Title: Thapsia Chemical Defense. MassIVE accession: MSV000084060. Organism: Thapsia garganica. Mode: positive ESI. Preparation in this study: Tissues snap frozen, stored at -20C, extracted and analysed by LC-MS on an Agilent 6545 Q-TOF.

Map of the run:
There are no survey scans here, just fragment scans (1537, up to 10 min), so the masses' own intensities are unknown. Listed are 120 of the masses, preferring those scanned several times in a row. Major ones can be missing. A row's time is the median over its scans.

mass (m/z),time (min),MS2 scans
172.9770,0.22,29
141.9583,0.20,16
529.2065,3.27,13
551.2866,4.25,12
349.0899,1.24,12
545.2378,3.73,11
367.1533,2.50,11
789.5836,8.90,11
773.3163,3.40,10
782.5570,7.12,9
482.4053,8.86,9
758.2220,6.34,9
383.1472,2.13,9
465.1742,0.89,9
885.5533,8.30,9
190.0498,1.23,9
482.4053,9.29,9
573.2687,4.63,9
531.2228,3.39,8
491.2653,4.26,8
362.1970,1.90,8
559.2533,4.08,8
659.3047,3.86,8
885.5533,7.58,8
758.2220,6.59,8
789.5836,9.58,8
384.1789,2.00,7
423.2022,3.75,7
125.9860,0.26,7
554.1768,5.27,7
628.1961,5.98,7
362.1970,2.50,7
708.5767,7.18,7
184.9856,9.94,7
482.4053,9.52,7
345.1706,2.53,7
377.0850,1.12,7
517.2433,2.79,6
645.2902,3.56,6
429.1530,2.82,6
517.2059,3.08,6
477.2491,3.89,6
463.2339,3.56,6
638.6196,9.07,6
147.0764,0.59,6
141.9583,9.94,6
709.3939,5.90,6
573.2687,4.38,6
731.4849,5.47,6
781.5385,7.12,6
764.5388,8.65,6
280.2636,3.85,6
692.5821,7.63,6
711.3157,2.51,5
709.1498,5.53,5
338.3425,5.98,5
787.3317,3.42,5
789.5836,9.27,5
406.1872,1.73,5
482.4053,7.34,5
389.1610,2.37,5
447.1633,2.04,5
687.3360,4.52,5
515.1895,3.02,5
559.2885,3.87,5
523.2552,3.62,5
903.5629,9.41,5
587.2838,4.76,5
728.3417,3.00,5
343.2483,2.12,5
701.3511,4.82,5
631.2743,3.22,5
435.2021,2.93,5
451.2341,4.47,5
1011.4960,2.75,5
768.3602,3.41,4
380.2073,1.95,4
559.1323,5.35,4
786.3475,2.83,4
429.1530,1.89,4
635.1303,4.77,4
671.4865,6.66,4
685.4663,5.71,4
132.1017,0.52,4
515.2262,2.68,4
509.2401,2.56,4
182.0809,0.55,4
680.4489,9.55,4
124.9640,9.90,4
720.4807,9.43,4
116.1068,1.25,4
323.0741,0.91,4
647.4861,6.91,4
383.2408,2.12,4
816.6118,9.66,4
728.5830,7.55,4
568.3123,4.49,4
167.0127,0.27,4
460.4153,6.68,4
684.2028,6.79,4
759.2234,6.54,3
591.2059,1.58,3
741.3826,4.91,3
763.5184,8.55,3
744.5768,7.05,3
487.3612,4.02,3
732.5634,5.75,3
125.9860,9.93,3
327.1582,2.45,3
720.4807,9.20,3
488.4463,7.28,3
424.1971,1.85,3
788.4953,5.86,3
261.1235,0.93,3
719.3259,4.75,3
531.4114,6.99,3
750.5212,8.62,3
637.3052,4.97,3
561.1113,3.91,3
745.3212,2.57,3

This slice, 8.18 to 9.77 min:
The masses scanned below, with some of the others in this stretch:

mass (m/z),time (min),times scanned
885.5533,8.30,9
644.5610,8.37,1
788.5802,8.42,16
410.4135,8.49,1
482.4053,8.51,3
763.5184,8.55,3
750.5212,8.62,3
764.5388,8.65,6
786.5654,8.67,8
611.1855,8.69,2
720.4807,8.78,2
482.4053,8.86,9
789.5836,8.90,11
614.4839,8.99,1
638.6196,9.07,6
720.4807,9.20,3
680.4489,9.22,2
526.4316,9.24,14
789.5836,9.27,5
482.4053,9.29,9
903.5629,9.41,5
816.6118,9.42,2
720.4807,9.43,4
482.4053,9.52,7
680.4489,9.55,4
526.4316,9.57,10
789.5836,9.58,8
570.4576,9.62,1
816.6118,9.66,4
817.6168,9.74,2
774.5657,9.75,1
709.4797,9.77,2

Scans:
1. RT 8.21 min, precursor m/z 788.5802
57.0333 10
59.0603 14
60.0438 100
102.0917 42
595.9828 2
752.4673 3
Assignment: By mass alone: 102.0917 C5H12NO+, 60.0438 C2H6NO+, 59.0603 C2H7N2+, 57.0333 C3H5O+.

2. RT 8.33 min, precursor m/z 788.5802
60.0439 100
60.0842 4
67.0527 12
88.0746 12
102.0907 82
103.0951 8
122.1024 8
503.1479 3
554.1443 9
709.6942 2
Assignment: By mass alone: 88.0746 C4H10NO+, 60.0439 C2H6NO+.

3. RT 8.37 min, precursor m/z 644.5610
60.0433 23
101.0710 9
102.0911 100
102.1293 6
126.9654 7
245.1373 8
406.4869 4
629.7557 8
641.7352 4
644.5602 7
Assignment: Peaks explained: 102.0911 C5H12NO+, 60.0433 C2H6NO+. Best ion formula, uncertain: C41H74NO4+.

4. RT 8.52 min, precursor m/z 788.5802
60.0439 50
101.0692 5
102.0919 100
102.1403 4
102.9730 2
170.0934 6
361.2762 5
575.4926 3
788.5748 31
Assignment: By mass alone: 102.0919 C5H12NO+, 60.0439 C2H6NO+.

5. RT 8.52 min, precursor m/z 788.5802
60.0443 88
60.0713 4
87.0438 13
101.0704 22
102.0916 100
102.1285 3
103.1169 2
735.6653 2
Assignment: By mass alone: 102.0916 C5H12NO+, 101.0704 C4H9N2O+, 87.0438 C4H7O2+, 60.0443 C2H6NO+.

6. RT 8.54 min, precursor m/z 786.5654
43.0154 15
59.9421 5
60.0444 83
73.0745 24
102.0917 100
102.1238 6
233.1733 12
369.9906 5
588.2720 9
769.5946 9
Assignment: Best ion formula, uncertain: C43H81NO9P+. A better scan would help confirm this.

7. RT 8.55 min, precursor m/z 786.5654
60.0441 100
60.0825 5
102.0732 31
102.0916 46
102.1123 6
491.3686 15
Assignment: Best ion formula, uncertain: C43H81NO9P+. A better scan would help confirm this.

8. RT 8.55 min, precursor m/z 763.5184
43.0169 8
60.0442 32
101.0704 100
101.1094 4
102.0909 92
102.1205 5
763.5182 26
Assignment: By mass alone: 101.0704 C4H9N2O+, 60.0442 C2H6NO+, 43.0169 C2H3O+.

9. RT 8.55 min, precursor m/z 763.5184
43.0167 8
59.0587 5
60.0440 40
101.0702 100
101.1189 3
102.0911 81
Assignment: By mass alone: 101.0702 C4H9N2O+, 60.0440 C2H6NO+, 43.0167 C2H3O+.

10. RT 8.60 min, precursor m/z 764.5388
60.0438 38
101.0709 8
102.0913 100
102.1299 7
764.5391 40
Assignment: By mass alone: 101.0709 C4H9N2O+, 60.0438 C2H6NO+.

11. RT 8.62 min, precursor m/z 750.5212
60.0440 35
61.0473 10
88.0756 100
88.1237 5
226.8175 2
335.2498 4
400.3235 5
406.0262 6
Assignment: By mass alone: 88.0756 C4H10NO+, 60.0440 C2H6NO+.

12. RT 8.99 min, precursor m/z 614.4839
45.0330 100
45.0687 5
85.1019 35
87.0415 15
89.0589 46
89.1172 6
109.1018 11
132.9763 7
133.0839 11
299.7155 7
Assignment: Ion C31H68NO10+, likely [M+NH4]+ of C31H64O10; structure open.
Candidates for C31H64O10 [M+NH4]+, with the chance of each: CCCCCCCCCCCCCOCCOCCOCCOCCOCCOCCOCCOCCOCCO, p=18%; CC(C)CCCCCCCCCCOCCOCCOCCOCCOCCOCCOCCOCCOCCO, p=5%; not listed, p=77%

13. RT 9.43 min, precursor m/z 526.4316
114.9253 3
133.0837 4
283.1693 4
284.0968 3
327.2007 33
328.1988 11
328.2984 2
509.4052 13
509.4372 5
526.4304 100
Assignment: Neutral losses: NH3 to 509.4052. Ion C27H60NO8+, likely [M+NH4]+ of C27H56O8; structure open. Likely class: Organooxygen compounds. A better scan would help confirm this.

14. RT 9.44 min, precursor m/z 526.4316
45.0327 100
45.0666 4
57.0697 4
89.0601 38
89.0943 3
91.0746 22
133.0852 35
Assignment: Fragment formulas: 91.0746 C4H11O2+, 45.0327 C2H5O+. Ion C27H60NO8+, likely [M+NH4]+ of C27H56O8; structure open.
Candidates for C27H56O8 [M+NH4]+, with the chance of each: CCCCCCCCCCCCCOCCOCCOCCOCCOCCOCCOCCO, p=21%; not listed, p=79%

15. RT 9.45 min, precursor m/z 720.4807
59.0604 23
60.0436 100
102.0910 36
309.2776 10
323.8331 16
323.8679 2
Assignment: By mass alone: 60.0436 C2H6NO+, 59.0604 C2H7N2+.

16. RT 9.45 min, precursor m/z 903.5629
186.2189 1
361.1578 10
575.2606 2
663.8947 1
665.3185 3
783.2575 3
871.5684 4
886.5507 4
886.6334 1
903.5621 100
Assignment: Ion C55H75N4O7+, likely [M+H]+ of C55H74N4O7; structure open. Likely class: Tetrapyrroles and derivatives. A better scan would help confirm this.

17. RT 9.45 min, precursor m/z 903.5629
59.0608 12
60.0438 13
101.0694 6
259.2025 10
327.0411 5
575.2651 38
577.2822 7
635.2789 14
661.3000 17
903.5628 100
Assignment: Ion C55H75N4O7+, likely [M+H]+ of C55H74N4O7; structure open. Likely class: Tetrapyrroles and derivatives. A better scan would help confirm this.

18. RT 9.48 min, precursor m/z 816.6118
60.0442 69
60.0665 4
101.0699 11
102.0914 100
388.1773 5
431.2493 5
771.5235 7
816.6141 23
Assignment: Best ion formula, uncertain: C45H87NO9P+.

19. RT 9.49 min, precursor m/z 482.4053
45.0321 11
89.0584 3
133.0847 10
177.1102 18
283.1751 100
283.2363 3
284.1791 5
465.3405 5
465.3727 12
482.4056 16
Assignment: Composition C25H56NO7+; not identified further. A better scan would help confirm this.
Candidates for C25H52O7 [M+NH4]+, with the chance of each: CCCCCCCCCCCCCOCCOCCOCCOCCOCCOCCO, p=17%; CCCCCCCCCCCC(C)OCCOCCOCCOCCOCCOCCO (in silico), p=6%; not listed, p=77%

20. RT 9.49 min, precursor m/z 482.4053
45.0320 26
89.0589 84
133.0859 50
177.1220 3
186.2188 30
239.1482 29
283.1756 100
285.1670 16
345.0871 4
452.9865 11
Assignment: Ion C25H56NO7+, likely [M+NH4]+ of C25H52O7; structure open. Likely class: Organooxygen compounds.
Candidates for C25H52O7 [M+NH4]+, with the chance of each: CCCCCCCCCCCCCOCCOCCOCCOCCOCCOCCO, p=12%; CCCCCCCCCCCC(C)OCCOCCOCCOCCOCCOCCO (in silico), p=7%; not listed, p=81%

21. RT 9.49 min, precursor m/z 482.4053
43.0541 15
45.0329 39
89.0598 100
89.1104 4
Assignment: Ion C25H56NO7+, likely [M+NH4]+ of C25H52O7; structure open. A better scan would help confirm this.
Candidates for C25H52O7 [M+NH4]+, with the chance of each: CCCCCCCCCCCCCOCCOCCOCCOCCOCCOCCO, p=9%; CCCCCCCCCCCC(C)OCCOCCOCCOCCOCCOCCO (in silico), p=5%; not listed, p=86%

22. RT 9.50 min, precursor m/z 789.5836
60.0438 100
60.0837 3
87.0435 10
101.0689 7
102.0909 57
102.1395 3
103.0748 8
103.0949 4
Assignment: By mass alone: 87.0435 C4H7O2+, 60.0438 C2H6NO+.

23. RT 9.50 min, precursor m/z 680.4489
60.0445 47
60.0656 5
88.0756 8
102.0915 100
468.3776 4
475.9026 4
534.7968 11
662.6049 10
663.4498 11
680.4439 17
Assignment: Tentatively the lipid PS 28:0 (C34H66NO10P, [M+H]+). A better scan would help confirm this.

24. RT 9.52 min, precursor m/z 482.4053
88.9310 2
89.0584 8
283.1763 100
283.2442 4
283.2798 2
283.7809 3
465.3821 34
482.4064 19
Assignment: Composition C25H56NO7+; not identified further. A better scan would help confirm this.
Candidates for C25H52O7 [M+NH4]+, with the chance of each: CCCCCCCCCCCCCOCCOCCOCCOCCOCCOCCO, p=17%; CCCCCCCCCCCC(C)OCCOCCOCCOCCOCCOCCO (in silico), p=6%; not listed, p=77%

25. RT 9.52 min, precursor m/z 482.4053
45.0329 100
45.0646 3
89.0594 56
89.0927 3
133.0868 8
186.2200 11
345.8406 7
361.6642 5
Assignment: Best ion formula, uncertain: C25H56NO7+.
Candidates for C25H52O7 [M+NH4]+, with the chance of each: CCCCCCCCCCCCCOCCOCCOCCOCCOCCOCCO, p=48%; not listed, p=52%

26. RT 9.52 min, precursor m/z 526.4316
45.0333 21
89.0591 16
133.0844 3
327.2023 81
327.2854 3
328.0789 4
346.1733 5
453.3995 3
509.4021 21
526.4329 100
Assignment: Neutral losses: NH3 to 509.4021. Peaks explained: 509.4021 C27H57O8+, 327.2023 C14H31O8+, 45.0333 C2H5O+. Ion C27H60NO8+, likely [M+NH4]+ of C27H56O8; structure open.
Candidates for C27H56O8 [M+NH4]+, with the chance of each: CCCCCCCCCCCCCOCCOCCOCCOCCOCCOCCOCCO, p=9%; CCCCCCCCCCCC(C)OCCOCCOCCOCCOCCOCCOCCO (in silico), p=3%; not listed, p=88%

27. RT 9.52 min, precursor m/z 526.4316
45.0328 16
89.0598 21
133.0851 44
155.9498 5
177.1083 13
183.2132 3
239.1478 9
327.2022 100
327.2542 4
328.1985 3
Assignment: Peaks explained: 327.2022 C14H31O8+, 45.0328 C2H5O+. Ion C27H60NO8+, likely [M+NH4]+ of C27H56O8; structure open. Likely class: Organooxygen compounds.

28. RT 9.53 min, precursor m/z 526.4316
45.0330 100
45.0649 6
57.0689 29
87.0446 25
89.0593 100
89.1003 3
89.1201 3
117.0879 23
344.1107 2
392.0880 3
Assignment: Best ion formula, uncertain: C27H60NO8+. Likely class: Organooxygen compounds.
Candidates for C27H56O8 [M+NH4]+, with the chance of each: CCCCCCCCCCCCCOCCOCCOCCOCCOCCOCCOCCO, p=20%; not listed, p=80%

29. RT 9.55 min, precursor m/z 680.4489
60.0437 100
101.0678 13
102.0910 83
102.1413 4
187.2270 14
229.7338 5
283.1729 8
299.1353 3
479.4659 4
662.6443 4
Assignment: Tentatively the lipid PS 28:0 (C34H66NO10P, [M+H]+). A better scan would help confirm this.

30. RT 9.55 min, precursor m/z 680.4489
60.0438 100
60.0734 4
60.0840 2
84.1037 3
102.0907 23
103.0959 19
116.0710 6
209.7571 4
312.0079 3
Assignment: Tentatively the lipid PS 28:0 (C34H66NO10P, [M+H]+). A better scan would help confirm this.

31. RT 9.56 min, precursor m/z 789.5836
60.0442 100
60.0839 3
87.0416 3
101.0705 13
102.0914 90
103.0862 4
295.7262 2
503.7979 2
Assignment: By mass alone: 101.0705 C4H9N2O+, 60.0442 C2H6NO+.

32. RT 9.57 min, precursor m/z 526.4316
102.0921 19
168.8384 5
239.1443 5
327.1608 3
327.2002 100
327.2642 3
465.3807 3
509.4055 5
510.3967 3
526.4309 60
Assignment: Ion C27H60NO8+, likely [M+NH4]+ of C27H56O8; structure open. A better scan would help confirm this.

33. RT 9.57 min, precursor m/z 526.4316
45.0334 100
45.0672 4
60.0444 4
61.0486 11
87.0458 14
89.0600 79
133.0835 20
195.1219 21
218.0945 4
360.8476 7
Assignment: Assigned ions: 195.1219 C8H19O5+, 45.0334 C2H5O+. Best ion formula, uncertain: C27H60NO8+. Likely class: Organooxygen compounds.
Candidates for C27H56O8 [M+NH4]+, with the chance of each: CCCCCCCCCCCCCOCCOCCOCCOCCOCCOCCOCCO, p=21%; not listed, p=79%

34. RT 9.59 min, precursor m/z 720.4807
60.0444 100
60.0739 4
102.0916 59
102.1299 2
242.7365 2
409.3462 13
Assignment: By mass alone: 102.0916 C5H12NO+, 60.0444 C2H6NO+. Ranked ion formulas (unconfirmed): C37H71NO10P+ 0.20.

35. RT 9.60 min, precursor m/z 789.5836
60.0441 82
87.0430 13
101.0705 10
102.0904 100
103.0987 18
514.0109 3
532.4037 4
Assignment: By mass alone: 103.0987 C3H11N4+, 101.0705 C4H9N2O+, 87.0430 C4H7O2+, 60.0441 C2H6NO+.

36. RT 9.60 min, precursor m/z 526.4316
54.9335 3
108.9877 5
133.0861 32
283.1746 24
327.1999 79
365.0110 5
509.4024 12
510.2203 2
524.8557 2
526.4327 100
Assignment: Neutral losses: NH3 to 509.4024. Ion C27H60NO8+, likely [M+NH4]+ of C27H56O8; structure open. Likely class: Organooxygen compounds.

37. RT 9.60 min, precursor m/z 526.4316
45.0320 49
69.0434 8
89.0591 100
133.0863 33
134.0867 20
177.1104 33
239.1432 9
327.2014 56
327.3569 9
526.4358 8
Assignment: Ion C27H60NO8+, likely [M+NH4]+ of C27H56O8; structure open. A better scan would help confirm this.
Candidates for C27H56O8 [M+NH4]+, with the chance of each: CCCCCCCCCCCCCOCCOCCOCCOCCOCCOCCOCCO, p=10%; CCCCCCCCCCCC(C)OCCOCCOCCOCCOCCOCCOCCO (in silico), p=9%; CC(C)CCCCCCCCCCOCCOCCOCCOCCOCCOCCOCCO, p=4%; CCCCC(CCCC)(CCCC)OCCOCCOCCOCCOCCOCCOCCO, p=4%; not listed, p=73%

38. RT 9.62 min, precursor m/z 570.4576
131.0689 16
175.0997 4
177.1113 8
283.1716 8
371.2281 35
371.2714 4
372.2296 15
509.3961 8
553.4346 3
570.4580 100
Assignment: Ion C29H64NO9+, likely [M+NH4]+ of C29H60O9; structure open. A better scan would help confirm this.
Candidates for C29H60O9 [M+NH4]+, with the chance of each: CCCCCCCCCCCC(C)OCCOCCOCCOCCOCCOCCOCCOCCO, p=19%; CCCCCCCCCCCCCOCCOCCOCCOCCOCCOCCOCCOCCO, p=5%; not listed, p=76%

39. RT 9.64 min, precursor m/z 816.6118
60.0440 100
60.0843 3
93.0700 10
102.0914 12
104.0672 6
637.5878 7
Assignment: By mass alone: 93.0700 C7H9+, 60.0440 C2H6NO+.

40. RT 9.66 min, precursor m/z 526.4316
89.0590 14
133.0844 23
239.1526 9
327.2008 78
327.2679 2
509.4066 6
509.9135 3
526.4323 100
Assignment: Ion C27H60NO8+, likely [M+NH4]+ of C27H56O8; structure open. Likely class: Organooxygen compounds.

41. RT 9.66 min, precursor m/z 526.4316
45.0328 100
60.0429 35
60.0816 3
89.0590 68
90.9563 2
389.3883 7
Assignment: Best ion formula, uncertain: C27H60NO8+. A better scan would help confirm this.
Candidates for C27H56O8 [M+NH4]+, with the chance of each: CCCCCCCCCCCCCOCCOCCOCCOCCOCCOCCOCCO, p=11%; CCCCCCCCCCCC(C)OCCOCCOCCOCCOCCOCCOCCO (in silico), p=3%; CC(C)CCCCCCCCCCOCCOCCOCCOCCOCCOCCOCCO, p=3%; not listed, p=83%

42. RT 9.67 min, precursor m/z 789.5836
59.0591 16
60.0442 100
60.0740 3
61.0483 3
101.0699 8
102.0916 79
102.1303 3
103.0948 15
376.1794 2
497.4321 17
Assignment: By mass alone: 102.0916 C5H12NO+, 101.0699 C4H9N2O+, 60.0442 C2H6NO+, 59.0591 C2H7N2+.

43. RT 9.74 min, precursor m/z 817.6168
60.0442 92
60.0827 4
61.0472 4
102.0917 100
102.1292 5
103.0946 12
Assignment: By mass alone: 102.0917 C5H12NO+, 60.0442 C2H6NO+.

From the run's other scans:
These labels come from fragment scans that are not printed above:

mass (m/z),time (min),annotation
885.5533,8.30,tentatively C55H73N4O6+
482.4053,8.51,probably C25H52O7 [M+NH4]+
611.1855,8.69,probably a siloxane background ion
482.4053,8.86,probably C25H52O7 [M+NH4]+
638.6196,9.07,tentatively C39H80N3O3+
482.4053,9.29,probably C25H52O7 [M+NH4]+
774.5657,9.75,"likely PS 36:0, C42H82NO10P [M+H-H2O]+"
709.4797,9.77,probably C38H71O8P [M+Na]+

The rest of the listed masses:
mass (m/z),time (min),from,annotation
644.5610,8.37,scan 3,tentatively C41H74NO4+
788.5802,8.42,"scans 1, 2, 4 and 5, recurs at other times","unknown (perhaps background, or a peak's tail)"
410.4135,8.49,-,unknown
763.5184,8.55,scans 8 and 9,unknown
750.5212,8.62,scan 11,unknown
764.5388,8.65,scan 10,unknown
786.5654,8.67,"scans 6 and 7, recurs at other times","tentatively C43H81NO9P+ (perhaps background, or a peak's tail)"
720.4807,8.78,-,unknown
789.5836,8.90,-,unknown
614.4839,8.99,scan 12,probably C31H64O10 [M+NH4]+
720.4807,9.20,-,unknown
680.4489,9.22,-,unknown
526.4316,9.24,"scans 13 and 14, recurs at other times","probably C27H56O8 [M+NH4]+ (perhaps background, or a peak's tail)"
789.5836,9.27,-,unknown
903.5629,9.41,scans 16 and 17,probably C55H74N4O7 [M+H]+
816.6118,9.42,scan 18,tentatively C45H87NO9P+
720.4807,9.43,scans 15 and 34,unknown
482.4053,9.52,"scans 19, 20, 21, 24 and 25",probably C25H52O7 [M+NH4]+
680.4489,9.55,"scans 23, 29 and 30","tentatively PS 28:0, C34H66NO10P [M+H]+"
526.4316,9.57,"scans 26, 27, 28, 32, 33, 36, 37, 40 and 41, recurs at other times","probably C27H56O8 [M+NH4]+ (perhaps background, or a peak's tail)"
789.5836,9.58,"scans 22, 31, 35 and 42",unknown
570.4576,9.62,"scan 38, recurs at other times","probably C29H60O9 [M+NH4]+ (perhaps background, or a peak's tail)"
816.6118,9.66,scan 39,unknown
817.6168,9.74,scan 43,unknown